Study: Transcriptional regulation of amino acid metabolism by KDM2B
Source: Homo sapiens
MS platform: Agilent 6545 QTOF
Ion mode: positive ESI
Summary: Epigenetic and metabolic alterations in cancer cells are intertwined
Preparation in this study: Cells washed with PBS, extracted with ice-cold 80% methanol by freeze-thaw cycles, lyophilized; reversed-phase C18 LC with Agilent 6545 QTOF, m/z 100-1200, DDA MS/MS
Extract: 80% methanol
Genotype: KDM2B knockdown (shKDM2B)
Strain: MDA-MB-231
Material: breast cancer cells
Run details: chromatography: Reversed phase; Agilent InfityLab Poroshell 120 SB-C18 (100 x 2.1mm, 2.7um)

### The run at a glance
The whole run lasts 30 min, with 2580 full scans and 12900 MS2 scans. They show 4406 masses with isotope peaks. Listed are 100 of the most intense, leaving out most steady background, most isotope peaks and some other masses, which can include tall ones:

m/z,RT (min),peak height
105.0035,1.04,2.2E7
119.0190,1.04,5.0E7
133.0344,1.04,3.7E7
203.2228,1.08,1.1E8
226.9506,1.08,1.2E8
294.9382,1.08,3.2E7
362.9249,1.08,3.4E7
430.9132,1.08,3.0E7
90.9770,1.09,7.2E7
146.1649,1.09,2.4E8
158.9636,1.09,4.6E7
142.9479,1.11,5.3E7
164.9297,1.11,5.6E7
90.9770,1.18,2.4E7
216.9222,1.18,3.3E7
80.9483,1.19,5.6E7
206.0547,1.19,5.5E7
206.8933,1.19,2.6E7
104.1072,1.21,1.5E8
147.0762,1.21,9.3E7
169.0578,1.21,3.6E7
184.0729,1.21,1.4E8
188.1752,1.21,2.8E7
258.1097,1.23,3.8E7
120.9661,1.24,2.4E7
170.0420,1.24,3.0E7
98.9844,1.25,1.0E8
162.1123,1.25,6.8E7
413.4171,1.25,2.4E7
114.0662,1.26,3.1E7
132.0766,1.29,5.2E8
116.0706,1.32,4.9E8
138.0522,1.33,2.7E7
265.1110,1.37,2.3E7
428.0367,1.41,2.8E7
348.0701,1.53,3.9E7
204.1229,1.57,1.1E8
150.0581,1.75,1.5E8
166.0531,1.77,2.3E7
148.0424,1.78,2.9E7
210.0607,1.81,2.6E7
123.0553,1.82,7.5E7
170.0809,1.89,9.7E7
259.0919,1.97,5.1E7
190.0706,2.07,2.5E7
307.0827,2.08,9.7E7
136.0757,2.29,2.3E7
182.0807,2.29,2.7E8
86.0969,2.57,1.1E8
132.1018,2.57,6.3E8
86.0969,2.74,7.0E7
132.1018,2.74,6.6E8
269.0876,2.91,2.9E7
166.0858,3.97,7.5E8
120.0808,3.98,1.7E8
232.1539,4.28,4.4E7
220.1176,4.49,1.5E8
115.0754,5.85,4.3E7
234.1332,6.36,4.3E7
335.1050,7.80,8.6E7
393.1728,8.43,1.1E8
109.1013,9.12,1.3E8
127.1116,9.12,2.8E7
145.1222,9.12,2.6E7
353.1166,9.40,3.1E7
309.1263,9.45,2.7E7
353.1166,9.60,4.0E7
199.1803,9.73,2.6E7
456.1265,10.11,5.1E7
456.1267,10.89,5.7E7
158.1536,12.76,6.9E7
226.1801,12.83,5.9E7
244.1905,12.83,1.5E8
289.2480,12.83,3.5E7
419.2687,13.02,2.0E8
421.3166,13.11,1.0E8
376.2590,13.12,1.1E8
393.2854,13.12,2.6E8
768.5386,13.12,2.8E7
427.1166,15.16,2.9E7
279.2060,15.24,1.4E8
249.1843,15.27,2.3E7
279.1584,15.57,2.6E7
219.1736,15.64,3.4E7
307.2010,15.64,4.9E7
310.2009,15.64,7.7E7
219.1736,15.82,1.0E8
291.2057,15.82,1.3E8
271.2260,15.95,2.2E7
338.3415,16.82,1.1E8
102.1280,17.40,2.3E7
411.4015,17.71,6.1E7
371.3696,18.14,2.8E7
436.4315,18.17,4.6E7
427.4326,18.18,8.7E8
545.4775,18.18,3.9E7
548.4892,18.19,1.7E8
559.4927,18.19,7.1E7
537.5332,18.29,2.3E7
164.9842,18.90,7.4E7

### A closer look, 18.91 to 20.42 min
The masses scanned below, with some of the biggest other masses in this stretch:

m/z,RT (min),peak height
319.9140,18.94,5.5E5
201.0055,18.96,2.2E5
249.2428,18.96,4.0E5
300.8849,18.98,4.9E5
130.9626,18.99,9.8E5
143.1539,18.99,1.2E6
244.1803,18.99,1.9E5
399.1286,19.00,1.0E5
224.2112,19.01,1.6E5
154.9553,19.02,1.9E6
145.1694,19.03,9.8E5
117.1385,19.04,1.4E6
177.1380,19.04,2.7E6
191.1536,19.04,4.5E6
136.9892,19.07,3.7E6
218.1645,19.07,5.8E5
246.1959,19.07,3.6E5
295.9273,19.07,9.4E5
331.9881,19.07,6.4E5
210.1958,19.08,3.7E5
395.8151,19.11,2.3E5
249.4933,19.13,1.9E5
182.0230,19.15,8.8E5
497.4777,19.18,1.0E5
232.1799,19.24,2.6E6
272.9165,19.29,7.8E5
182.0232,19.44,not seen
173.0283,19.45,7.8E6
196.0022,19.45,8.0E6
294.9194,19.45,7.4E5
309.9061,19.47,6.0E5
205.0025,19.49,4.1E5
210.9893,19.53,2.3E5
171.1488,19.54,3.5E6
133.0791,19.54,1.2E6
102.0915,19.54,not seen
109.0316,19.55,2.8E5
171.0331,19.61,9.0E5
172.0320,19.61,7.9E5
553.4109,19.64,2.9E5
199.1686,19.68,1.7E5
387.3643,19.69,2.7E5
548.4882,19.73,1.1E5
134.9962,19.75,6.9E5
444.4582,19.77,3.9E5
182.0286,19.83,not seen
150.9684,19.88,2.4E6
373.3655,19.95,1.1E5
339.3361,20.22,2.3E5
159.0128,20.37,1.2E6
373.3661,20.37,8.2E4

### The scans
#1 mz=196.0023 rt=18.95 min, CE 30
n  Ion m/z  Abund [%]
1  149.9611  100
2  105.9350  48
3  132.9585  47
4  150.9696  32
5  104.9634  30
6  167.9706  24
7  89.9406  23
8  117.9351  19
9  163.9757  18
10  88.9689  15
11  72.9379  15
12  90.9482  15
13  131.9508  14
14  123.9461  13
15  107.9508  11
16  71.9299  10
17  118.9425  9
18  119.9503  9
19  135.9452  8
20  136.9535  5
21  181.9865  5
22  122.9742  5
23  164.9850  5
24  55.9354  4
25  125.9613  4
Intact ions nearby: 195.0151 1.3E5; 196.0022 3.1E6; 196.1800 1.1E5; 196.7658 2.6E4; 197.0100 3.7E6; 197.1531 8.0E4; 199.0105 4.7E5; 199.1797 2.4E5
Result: Likely inorganic or metal-containing ion. (p = 0.80)

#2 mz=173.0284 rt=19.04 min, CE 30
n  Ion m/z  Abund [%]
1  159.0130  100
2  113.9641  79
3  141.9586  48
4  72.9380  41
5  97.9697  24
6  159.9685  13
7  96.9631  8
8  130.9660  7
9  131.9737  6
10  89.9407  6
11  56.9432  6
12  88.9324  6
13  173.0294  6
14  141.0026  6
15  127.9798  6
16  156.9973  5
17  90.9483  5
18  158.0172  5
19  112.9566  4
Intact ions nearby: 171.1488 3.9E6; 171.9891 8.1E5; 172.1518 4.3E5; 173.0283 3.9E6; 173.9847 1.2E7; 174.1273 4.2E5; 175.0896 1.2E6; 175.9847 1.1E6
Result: Likely inorganic or metal-containing ion. (p = 0.80)

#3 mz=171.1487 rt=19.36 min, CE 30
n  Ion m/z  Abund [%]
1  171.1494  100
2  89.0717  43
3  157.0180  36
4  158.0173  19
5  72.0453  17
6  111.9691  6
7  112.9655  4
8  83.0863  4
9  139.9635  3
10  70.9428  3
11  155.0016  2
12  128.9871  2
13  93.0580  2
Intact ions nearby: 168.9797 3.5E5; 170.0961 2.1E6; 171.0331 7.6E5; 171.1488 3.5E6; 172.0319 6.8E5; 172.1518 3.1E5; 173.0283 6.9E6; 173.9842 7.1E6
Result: Likely formula C9H18N2O ([M+H]+, ion C9H19N2O+).

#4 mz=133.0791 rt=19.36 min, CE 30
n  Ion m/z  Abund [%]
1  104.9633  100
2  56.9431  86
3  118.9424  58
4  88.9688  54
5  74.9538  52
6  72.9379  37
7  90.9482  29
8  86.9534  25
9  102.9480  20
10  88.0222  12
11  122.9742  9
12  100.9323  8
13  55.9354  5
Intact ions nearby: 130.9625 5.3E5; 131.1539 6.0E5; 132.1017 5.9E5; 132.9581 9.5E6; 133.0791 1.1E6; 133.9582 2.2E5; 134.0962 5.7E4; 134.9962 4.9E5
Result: Likely inorganic or metal-containing ion. (p = 0.80) The spectrum may be mixed.

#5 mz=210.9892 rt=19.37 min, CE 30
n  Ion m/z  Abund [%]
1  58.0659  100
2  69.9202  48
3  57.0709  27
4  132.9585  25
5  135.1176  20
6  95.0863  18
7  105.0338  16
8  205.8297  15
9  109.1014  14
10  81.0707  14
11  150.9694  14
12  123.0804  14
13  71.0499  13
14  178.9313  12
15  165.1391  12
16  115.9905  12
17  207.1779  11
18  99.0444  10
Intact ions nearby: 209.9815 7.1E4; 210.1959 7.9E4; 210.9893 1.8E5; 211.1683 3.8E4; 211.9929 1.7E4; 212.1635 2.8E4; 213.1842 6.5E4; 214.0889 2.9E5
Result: Neutral losses: C2H4O2 to 150.9694. No confident formula. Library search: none.

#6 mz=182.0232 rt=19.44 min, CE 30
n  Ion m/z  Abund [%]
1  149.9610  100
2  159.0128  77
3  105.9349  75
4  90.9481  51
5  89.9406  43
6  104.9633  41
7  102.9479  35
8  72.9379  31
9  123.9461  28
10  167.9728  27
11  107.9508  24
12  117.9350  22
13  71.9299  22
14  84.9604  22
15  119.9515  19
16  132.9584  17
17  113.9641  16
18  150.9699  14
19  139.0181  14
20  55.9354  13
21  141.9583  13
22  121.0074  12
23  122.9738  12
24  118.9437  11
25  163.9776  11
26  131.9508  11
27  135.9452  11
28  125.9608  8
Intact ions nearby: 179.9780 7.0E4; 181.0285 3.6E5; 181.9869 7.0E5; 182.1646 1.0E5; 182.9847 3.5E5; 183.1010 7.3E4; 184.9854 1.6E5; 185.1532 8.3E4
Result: Likely inorganic or metal-containing ion. (p = 0.80)

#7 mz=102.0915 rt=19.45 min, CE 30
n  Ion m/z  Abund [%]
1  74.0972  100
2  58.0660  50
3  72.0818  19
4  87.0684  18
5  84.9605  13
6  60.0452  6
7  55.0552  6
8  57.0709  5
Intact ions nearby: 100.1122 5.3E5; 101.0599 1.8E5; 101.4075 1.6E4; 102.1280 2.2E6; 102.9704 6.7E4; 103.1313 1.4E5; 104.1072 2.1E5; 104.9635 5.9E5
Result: Tentative composition C5H12NO+. (p = 0.84).
Peak formulas, by exact mass: 74.0972: C4H12N+; 72.0818: C4H10N+; 60.0452: C2H6NO+; 58.0660: C3H8N+; 57.0709: C4H9+; 55.0552: C4H7+

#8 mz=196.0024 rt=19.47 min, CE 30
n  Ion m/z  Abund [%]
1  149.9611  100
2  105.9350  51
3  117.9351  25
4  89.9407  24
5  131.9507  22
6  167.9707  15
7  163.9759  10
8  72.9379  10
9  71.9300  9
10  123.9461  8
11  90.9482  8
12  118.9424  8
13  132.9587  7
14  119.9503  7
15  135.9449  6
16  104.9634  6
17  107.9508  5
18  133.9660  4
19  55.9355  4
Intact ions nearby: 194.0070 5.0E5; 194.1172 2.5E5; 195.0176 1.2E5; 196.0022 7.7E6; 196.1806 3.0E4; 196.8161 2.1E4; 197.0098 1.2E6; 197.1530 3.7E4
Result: Likely inorganic or metal-containing ion. (p = 0.80)

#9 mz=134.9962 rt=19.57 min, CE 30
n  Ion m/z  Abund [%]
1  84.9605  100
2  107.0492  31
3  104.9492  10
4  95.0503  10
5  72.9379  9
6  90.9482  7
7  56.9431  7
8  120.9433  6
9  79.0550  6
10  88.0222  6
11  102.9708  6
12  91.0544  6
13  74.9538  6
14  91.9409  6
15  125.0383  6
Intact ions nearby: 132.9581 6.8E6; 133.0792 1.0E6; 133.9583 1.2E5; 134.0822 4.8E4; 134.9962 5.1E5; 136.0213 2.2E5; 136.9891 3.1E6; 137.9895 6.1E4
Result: No confident formula. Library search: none.

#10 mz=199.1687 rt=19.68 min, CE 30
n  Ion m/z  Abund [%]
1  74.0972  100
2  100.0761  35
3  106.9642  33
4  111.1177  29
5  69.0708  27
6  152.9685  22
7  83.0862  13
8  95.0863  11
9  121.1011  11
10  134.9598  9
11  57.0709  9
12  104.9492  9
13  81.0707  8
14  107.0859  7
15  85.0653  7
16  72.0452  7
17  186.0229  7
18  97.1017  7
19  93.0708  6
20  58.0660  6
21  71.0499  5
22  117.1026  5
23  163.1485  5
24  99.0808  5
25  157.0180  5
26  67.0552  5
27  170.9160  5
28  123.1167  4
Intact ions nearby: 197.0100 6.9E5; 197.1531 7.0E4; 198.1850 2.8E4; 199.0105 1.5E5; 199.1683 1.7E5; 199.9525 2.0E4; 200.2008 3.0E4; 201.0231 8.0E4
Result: Likely formula C12H22O2 ([M+H]+, ion C12H23O2+). Much of the strong signal is not assigned to this ion. The spectrum may be mixed.

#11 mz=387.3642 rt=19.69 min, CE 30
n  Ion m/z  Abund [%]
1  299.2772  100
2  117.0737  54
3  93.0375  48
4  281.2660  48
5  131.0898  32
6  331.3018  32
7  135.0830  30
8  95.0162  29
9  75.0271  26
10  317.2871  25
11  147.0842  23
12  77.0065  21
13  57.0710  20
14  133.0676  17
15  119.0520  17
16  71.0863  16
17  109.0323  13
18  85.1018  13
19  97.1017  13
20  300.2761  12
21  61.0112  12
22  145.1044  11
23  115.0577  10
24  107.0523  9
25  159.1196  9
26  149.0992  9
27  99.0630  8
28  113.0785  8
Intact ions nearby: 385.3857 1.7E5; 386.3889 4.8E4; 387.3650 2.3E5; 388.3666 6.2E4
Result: By mass alone: 97.1017 C7H13+, 85.1018 C6H13+, 71.0863 C5H11+. No confident formula. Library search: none.

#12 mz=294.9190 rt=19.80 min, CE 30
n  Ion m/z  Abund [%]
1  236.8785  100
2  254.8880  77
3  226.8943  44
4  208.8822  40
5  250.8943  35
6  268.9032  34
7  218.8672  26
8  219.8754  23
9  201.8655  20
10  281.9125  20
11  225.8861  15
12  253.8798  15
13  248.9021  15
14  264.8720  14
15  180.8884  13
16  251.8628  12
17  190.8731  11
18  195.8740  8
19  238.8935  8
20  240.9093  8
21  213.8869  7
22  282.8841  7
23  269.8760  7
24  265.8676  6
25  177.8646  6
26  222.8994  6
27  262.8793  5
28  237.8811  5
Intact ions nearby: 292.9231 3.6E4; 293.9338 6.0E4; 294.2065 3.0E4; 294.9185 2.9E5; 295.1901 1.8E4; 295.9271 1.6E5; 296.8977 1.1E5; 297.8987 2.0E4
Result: Likely inorganic or metal-containing ion. (p = 0.80)

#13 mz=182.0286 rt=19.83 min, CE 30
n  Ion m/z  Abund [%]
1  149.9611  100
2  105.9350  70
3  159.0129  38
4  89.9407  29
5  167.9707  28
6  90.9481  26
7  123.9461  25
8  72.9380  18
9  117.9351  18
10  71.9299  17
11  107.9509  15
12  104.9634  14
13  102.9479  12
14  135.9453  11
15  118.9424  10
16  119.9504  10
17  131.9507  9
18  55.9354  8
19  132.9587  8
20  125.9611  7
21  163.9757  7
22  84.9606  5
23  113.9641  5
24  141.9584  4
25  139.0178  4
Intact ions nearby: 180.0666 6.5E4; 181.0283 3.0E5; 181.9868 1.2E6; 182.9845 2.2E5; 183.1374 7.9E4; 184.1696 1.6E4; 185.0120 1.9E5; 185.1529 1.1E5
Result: Likely inorganic or metal-containing ion. (p = 0.80)

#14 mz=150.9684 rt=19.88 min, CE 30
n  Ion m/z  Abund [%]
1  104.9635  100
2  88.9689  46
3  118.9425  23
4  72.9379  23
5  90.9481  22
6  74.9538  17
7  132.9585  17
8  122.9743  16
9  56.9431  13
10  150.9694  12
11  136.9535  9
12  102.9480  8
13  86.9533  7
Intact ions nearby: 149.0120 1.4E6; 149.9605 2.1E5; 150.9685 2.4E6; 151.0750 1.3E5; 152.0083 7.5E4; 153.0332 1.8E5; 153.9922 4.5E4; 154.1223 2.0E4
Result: Likely inorganic or metal-containing ion. (p = 0.80)

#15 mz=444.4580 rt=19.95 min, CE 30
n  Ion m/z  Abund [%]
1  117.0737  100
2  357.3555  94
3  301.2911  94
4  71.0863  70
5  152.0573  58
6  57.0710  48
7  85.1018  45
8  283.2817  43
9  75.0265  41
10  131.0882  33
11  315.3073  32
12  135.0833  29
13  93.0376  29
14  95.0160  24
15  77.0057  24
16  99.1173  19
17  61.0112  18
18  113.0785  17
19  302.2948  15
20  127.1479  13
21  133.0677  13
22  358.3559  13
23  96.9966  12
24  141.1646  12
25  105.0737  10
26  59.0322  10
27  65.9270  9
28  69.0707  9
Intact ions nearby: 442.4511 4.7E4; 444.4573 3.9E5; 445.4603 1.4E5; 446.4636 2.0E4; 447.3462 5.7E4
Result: By mass alone: 141.1646 C10H21+, 99.1173 C7H15+, 85.1018 C6H13+, 71.0863 C5H11+, 69.0707 C5H9+. No confident formula. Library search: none.

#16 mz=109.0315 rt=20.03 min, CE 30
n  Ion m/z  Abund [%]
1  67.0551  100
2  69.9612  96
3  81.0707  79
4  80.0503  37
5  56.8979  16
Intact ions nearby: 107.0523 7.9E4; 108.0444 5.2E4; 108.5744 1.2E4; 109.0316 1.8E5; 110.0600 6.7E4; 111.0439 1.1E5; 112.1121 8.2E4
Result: Tentative composition C3H9O2S+. Much of the strong signal is not assigned to this ion.

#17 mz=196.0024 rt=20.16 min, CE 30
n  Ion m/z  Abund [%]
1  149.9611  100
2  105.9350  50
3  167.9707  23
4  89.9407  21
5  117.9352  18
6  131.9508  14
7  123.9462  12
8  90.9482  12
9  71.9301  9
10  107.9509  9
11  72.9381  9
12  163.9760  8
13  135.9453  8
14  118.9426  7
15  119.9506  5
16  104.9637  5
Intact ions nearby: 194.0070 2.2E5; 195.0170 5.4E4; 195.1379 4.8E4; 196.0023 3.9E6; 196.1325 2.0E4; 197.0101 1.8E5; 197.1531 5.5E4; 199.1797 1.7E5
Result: Likely inorganic or metal-containing ion. (p = 0.80)

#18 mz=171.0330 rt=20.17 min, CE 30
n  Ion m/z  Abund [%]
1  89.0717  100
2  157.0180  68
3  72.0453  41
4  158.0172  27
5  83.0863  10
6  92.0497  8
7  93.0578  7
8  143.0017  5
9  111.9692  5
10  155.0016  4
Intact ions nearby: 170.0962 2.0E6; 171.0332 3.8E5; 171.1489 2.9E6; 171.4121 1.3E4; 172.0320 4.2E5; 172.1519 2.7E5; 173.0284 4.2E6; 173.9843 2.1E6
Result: By mass alone: 92.0497 C6H6N+. No confident formula. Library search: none. The spectrum may be mixed.

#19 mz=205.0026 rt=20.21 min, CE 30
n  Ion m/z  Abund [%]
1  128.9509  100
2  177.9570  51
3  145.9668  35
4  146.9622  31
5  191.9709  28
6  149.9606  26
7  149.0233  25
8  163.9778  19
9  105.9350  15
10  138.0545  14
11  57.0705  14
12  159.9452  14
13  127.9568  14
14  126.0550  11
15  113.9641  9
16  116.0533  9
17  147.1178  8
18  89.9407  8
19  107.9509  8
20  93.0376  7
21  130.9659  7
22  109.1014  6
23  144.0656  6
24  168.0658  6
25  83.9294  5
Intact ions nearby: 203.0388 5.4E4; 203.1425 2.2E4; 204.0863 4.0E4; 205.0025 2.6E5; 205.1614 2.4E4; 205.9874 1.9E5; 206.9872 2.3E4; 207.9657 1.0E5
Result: Likely inorganic or metal-containing ion. (p = 0.80)

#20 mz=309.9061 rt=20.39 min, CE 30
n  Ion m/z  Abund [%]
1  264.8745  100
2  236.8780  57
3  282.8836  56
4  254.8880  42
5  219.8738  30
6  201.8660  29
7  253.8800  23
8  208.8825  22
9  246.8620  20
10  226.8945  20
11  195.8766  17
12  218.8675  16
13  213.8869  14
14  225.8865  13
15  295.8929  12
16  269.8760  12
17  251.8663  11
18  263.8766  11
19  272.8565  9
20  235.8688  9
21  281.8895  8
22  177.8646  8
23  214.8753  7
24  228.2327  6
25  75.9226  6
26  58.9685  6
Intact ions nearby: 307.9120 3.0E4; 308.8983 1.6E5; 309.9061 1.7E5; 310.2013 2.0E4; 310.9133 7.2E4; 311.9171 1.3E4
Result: Likely inorganic or metal-containing ion. (p = 0.80)

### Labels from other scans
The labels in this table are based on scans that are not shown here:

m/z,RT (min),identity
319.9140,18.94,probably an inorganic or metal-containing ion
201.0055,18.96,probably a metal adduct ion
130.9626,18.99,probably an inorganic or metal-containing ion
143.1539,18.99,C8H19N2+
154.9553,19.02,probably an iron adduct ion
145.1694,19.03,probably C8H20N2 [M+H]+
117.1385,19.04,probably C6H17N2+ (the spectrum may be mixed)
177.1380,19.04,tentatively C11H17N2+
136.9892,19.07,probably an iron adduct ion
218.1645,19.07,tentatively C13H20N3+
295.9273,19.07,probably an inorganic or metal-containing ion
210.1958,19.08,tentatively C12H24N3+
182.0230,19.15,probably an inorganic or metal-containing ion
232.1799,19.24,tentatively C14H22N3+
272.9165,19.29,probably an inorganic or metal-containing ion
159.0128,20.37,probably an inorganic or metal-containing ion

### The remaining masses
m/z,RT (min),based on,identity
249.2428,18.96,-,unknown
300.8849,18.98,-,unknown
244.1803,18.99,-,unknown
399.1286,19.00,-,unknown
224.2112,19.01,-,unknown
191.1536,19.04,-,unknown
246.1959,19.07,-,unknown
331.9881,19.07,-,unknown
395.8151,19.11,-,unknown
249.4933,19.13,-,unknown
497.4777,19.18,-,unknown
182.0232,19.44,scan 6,"probably an inorganic or metal-containing ion (not in the survey scan, so doubtful)"
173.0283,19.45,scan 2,probably an inorganic or metal-containing ion
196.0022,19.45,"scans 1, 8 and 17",probably an inorganic or metal-containing ion
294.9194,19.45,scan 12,probably an inorganic or metal-containing ion
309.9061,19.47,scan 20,probably an inorganic or metal-containing ion
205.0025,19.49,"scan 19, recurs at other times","probably an inorganic or metal-containing ion (perhaps background, or a peak's tail)"
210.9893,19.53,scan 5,unknown
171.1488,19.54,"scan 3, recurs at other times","probably C9H18N2O [M+H]+ (perhaps background, or a peak's tail)"
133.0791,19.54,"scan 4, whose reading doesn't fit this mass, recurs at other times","unknown (perhaps background, or a peak's tail)"
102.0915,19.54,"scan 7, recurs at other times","tentatively C5H12NO+ (not in the survey scan, so doubtful) (perhaps background, or a peak's tail)"
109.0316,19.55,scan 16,tentatively C3H9O2S+ (the spectrum may be mixed)
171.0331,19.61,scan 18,unknown
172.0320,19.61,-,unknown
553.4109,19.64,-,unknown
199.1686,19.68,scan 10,probably C12H22O2 [M+H]+ (the spectrum may be mixed)
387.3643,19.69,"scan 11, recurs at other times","unknown (perhaps background, or a peak's tail)"
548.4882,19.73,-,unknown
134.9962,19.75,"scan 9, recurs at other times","unknown (perhaps background, or a peak's tail)"
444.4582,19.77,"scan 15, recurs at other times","unknown (perhaps background, or a peak's tail)"
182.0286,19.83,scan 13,"probably an inorganic or metal-containing ion (not in the survey scan, so doubtful)"
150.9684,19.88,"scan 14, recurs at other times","probably an inorganic or metal-containing ion (perhaps background, or a peak's tail)"
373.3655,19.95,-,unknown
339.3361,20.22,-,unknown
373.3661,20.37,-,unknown